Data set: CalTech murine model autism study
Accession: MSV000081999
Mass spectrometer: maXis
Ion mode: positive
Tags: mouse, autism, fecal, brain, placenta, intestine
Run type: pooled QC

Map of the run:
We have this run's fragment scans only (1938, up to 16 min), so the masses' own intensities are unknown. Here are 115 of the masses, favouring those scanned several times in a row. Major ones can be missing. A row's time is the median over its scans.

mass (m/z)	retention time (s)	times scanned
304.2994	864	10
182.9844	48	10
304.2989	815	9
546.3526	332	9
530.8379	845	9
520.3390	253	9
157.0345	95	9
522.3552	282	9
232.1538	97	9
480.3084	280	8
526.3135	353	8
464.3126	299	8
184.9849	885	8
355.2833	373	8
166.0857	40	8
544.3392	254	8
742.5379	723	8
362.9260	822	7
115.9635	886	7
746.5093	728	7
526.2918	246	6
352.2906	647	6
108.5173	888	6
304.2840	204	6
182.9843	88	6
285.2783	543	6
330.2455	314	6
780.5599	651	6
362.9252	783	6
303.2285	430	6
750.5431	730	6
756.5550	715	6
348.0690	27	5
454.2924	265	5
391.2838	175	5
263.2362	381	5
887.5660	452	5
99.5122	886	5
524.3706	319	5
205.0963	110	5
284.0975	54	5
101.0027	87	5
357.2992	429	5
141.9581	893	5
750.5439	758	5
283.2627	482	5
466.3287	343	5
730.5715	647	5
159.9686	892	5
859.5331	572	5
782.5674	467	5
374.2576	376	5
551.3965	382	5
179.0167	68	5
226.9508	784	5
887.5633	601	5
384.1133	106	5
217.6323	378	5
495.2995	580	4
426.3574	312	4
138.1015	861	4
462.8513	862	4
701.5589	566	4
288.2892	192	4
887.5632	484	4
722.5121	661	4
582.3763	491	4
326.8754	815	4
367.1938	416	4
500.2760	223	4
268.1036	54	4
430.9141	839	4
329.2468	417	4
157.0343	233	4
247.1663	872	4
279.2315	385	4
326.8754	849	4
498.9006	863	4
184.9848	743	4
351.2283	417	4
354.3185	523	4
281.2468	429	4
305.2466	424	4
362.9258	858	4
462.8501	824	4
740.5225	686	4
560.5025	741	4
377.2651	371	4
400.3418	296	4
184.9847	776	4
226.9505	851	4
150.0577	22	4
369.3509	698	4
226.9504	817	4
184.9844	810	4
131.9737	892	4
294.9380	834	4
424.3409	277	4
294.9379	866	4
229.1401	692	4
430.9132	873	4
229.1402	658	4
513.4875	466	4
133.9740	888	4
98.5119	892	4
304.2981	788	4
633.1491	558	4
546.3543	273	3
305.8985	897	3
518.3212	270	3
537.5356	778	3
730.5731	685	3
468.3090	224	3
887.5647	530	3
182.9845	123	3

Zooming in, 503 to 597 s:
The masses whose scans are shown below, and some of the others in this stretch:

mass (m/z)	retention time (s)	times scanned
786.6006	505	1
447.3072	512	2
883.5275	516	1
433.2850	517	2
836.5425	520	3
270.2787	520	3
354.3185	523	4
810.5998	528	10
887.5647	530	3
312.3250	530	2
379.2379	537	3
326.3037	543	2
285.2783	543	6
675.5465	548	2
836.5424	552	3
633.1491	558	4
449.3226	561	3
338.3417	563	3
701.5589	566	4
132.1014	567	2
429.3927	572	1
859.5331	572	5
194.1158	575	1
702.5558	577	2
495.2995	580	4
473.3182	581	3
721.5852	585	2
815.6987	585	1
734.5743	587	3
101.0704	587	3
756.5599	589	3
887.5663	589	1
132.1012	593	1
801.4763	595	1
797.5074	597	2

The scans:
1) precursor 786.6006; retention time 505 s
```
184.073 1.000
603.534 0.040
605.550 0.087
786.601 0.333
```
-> Level 3: PC 36:2 | C44H84NO8P | [M+H]+. Only the total of carbons and double bonds is known.
Peaks:
786.601 = precursor
605.550 = C39H73O4+
603.534 = C39H71O4+
184.073 = C5H15NO4P+

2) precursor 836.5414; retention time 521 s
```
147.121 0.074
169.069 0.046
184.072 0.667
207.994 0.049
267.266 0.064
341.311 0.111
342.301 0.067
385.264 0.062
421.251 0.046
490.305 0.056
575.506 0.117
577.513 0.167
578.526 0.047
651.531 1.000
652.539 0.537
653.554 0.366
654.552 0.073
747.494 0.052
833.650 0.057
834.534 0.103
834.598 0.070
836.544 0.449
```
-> Fragments are those of a phosphatidylserine. Mass fits PS 40:6, C46H78NO10P, as [M+H]+.
Peaks:
836.544 = precursor
747.494 = C43H72O8P+
653.554 = C43H73O4+
490.305 = C28H45NO4P+
342.301 = C20H40NO3+
267.266 = C18H35O+

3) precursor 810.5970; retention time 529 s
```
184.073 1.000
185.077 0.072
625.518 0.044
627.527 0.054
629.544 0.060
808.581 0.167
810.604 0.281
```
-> Ion C46H85NO8P+, likely [M+H]+ of C46H84NO8P; structure open.
Peaks:
810.604 = precursor
184.073 = C5H15NO4P+

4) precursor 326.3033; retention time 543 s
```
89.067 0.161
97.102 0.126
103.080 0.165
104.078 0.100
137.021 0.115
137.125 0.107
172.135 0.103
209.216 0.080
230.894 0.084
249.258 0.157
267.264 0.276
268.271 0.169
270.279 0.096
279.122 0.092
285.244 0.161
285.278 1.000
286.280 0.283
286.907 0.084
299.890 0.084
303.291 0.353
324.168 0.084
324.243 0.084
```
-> Best ion formula, uncertain: C20H40NO2+. Much of the strong signal is not assigned to this ion.

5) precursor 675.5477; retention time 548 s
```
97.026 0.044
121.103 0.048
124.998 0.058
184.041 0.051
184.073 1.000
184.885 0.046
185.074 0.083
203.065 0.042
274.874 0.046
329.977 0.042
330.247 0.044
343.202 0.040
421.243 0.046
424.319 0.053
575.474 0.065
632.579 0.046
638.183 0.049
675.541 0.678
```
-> A weak lead: SM 32:1;O2, C37H75N2O6P, [M+H]+.
Peaks:
675.541 = precursor
424.319 = C21H47NO5P+
421.243 = C19H38N2O6P+
184.073 = C5H15NO4P+

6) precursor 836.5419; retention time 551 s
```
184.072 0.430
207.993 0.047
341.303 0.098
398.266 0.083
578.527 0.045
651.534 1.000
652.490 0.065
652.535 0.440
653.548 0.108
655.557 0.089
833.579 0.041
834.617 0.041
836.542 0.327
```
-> Ion C46H79NO10P+, likely [M+H]+ of C46H78NO10P; structure open.
Peaks:
836.542 = precursor
653.548 = C43H73O4+
341.303 = C21H41O3+
184.072 = C5H15NO4P+

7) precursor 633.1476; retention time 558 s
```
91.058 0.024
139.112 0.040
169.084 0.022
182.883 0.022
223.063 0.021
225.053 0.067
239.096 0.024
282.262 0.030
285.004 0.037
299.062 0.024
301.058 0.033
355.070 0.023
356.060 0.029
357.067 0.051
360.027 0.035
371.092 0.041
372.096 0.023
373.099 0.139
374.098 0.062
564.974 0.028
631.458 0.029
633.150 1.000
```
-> Fragments with one fitting formula: 139.112 C9H15O+. Formula: undetermined. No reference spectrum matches.

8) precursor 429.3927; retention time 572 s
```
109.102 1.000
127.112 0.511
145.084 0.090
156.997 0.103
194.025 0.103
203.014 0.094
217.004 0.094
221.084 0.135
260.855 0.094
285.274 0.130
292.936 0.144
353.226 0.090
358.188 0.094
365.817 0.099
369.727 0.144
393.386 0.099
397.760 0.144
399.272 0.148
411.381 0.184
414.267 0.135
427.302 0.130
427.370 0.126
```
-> Best ion formula, uncertain: C26H53O4+.

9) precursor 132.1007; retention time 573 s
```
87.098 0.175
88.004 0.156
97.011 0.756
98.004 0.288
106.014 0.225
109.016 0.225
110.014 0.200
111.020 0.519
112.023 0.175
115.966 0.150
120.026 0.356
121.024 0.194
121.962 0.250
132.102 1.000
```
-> Best ion formula, uncertain: C6H14NO2+. A better scan would help confirm this. Much of the strong signal is not assigned to this ion.

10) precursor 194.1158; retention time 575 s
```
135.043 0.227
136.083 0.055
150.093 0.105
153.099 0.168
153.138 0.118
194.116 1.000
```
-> Best ion formula, uncertain: C11H16NO2+. A better scan would help confirm this.

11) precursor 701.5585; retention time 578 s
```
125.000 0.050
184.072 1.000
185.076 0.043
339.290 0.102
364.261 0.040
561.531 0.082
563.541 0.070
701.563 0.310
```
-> Fragments are those of a sphingomyelin. Mass fits SM 34:2;O2, C39H77N2O6P, as [M+H]+.
Peaks:
701.563 = precursor
184.072 = C5H15NO4P+
125.000 = C2H6O4P+

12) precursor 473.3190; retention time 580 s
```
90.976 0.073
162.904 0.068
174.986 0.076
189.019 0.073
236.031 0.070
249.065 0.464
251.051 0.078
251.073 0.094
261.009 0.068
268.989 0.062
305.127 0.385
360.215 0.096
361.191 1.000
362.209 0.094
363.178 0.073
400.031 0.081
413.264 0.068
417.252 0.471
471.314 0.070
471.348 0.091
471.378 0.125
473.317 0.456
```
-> Ion C29H46O3P+, likely [M+H]+ of C29H45O3P; structure open. Class: Benzene and substituted derivatives. A better scan would help confirm this.
Candidates for C29H45O3P [M+H]+, with the chance of each:
CC(C)(C)c1ccc(OP(C)(=O)Oc2ccc(C(C)(C)C)cc2C(C)(C)C)c(C(C)(C)C)c1 22%
bis(2,4-ditert-butylphenyl) methyl phosphite, COP(Oc1ccc(C(C)(C)C)cc1C(C)(C)C)Oc1ccc(C(C)(C)C)cc1C(C)(C)C 12%
Cc1cc(C(C)(C)C)c(OP(O)Oc2ccc(C(C)(C)C)cc2C(C)(C)C)c(C(C)(C)C)c1 10%
something else 56%
Peaks:
473.317 = precursor
417.252 = C25H38O3P+
361.191 = C21H30O3P+

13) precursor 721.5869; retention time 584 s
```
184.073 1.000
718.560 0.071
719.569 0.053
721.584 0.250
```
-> Ion C39H82N2O7P+, likely [M+H]+ of C39H81N2O7P; structure open.
Peaks:
721.584 = precursor
184.073 = C5H15NO4P+

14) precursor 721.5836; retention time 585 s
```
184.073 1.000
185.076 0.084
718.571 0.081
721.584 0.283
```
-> Ion C39H82N2O7P+, likely [M+H]+ of C39H81N2O7P; structure open.
Peaks:
721.584 = precursor
184.073 = C5H15NO4P+

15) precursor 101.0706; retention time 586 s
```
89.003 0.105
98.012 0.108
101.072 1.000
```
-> Best ion formula, uncertain: C4H9N2O+. A better scan would help confirm this.

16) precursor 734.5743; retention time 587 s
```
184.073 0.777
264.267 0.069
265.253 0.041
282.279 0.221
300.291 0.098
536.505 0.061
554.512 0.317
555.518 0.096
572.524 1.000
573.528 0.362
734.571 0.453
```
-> Precursor loses C6H10O5 to 572.524, C6H12O6 to 554.512. Ranked ion formulas (unconfirmed): C47H76NO5+ 0.11. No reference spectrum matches.

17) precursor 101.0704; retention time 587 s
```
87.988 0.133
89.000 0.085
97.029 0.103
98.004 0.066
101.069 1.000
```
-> Best ion formula, uncertain: C4H9N2O+.

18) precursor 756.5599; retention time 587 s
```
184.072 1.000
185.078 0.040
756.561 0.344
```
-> Ranked ion formulas (unconfirmed): C40H79NNaO10+ 0.16. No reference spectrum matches.

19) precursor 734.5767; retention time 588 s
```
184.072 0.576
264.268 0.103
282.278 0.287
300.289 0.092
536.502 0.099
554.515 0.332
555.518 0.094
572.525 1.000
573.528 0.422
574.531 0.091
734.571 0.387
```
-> Precursor loses C6H10O5 to 572.525, C6H12O6 to 554.515. Formula: undetermined. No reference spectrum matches.

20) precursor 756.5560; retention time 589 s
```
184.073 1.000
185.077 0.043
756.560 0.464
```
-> [M+H]+ of PC 34:3, C42H78NO8P (rule-based lipid annotation).
Peaks:
756.560 = precursor
184.073 = C5H15NO4P+

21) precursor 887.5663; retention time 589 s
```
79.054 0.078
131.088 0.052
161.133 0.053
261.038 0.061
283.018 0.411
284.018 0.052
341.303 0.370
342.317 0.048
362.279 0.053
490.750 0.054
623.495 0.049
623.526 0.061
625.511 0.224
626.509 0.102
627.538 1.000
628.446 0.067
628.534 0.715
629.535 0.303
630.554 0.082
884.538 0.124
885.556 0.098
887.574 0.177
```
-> Ion C47H84O13P+, likely [M+H]+ of C47H83O13P; structure open.
Peaks:
627.538 = C41H71O4+
623.495 = C34H72O7P+
341.303 = C21H41O3+
161.133 = C12H17+
79.054 = C6H7+

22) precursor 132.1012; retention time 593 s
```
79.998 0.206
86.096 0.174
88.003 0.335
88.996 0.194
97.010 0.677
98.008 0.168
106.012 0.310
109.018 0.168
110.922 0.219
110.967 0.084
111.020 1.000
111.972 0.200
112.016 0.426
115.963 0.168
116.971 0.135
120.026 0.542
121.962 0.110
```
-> The ion is C6H14NO2+. Much of the strong signal is not assigned to this ion.

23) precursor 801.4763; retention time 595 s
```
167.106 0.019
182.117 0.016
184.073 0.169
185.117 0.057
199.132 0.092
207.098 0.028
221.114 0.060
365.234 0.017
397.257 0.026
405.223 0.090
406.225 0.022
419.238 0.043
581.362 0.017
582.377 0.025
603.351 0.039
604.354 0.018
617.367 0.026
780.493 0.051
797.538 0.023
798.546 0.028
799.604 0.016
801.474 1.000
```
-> Formula: undetermined. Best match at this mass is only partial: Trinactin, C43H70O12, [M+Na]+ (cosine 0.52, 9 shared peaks).

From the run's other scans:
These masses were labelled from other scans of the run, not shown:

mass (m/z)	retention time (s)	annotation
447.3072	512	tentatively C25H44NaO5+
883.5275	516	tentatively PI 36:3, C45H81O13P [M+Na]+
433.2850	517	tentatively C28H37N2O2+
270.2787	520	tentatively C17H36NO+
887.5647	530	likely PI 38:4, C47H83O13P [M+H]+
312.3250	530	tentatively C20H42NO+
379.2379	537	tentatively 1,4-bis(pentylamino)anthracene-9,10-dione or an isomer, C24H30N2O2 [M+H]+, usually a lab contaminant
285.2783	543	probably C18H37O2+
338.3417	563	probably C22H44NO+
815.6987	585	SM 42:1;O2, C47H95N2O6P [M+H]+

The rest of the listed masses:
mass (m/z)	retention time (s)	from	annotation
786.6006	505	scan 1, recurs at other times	PC 36:2, C44H84NO8P [M+H]+ (perhaps background, or a peak's tail)
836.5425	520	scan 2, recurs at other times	PS 40:6, C46H78NO10P [M+H]+ (perhaps background, or a peak's tail)
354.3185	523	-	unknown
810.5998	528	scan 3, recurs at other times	probably C46H84NO8P [M+H]+ (perhaps background, or a peak's tail)
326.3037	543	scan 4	tentatively C20H40NO2+ (the spectrum may be mixed)
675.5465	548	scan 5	tentatively SM 32:1;O2, C37H75N2O6P [M+H]+
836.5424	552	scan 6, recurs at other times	probably C46H78NO10P [M+H]+ (perhaps background, or a peak's tail)
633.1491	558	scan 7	unknown
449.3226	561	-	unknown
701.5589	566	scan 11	SM 34:2;O2, C39H77N2O6P [M+H]+
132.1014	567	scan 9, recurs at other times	tentatively C6H14NO2+ (the spectrum may be mixed) (perhaps background, or a peak's tail)
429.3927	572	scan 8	tentatively C26H53O4+
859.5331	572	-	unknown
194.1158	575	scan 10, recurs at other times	tentatively C11H16NO2+ (perhaps background, or a peak's tail)
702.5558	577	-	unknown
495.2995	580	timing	probably [M+Na]+ of the molecule that gives 473.3182 (C29H45O3P)
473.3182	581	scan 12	probably C29H45O3P [M+H]+
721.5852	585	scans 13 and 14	probably C39H81N2O7P [M+H]+
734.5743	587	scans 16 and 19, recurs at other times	unknown (perhaps background, or a peak's tail)
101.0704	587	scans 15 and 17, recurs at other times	tentatively C4H9N2O+ (perhaps background, or a peak's tail)
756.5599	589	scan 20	PC 34:3, C42H78NO8P [M+H]+
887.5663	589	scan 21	probably C47H83O13P [M+H]+
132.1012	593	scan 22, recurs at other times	probably C6H14NO2+ (the spectrum may be mixed) (perhaps background, or a peak's tail)
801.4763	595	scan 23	unknown
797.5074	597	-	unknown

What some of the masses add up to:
- At 581 s, 2 masses probably come from one molecule, C29H45O3P: 473.3182 [M+H]+ and 495.2995 [M+Na]+.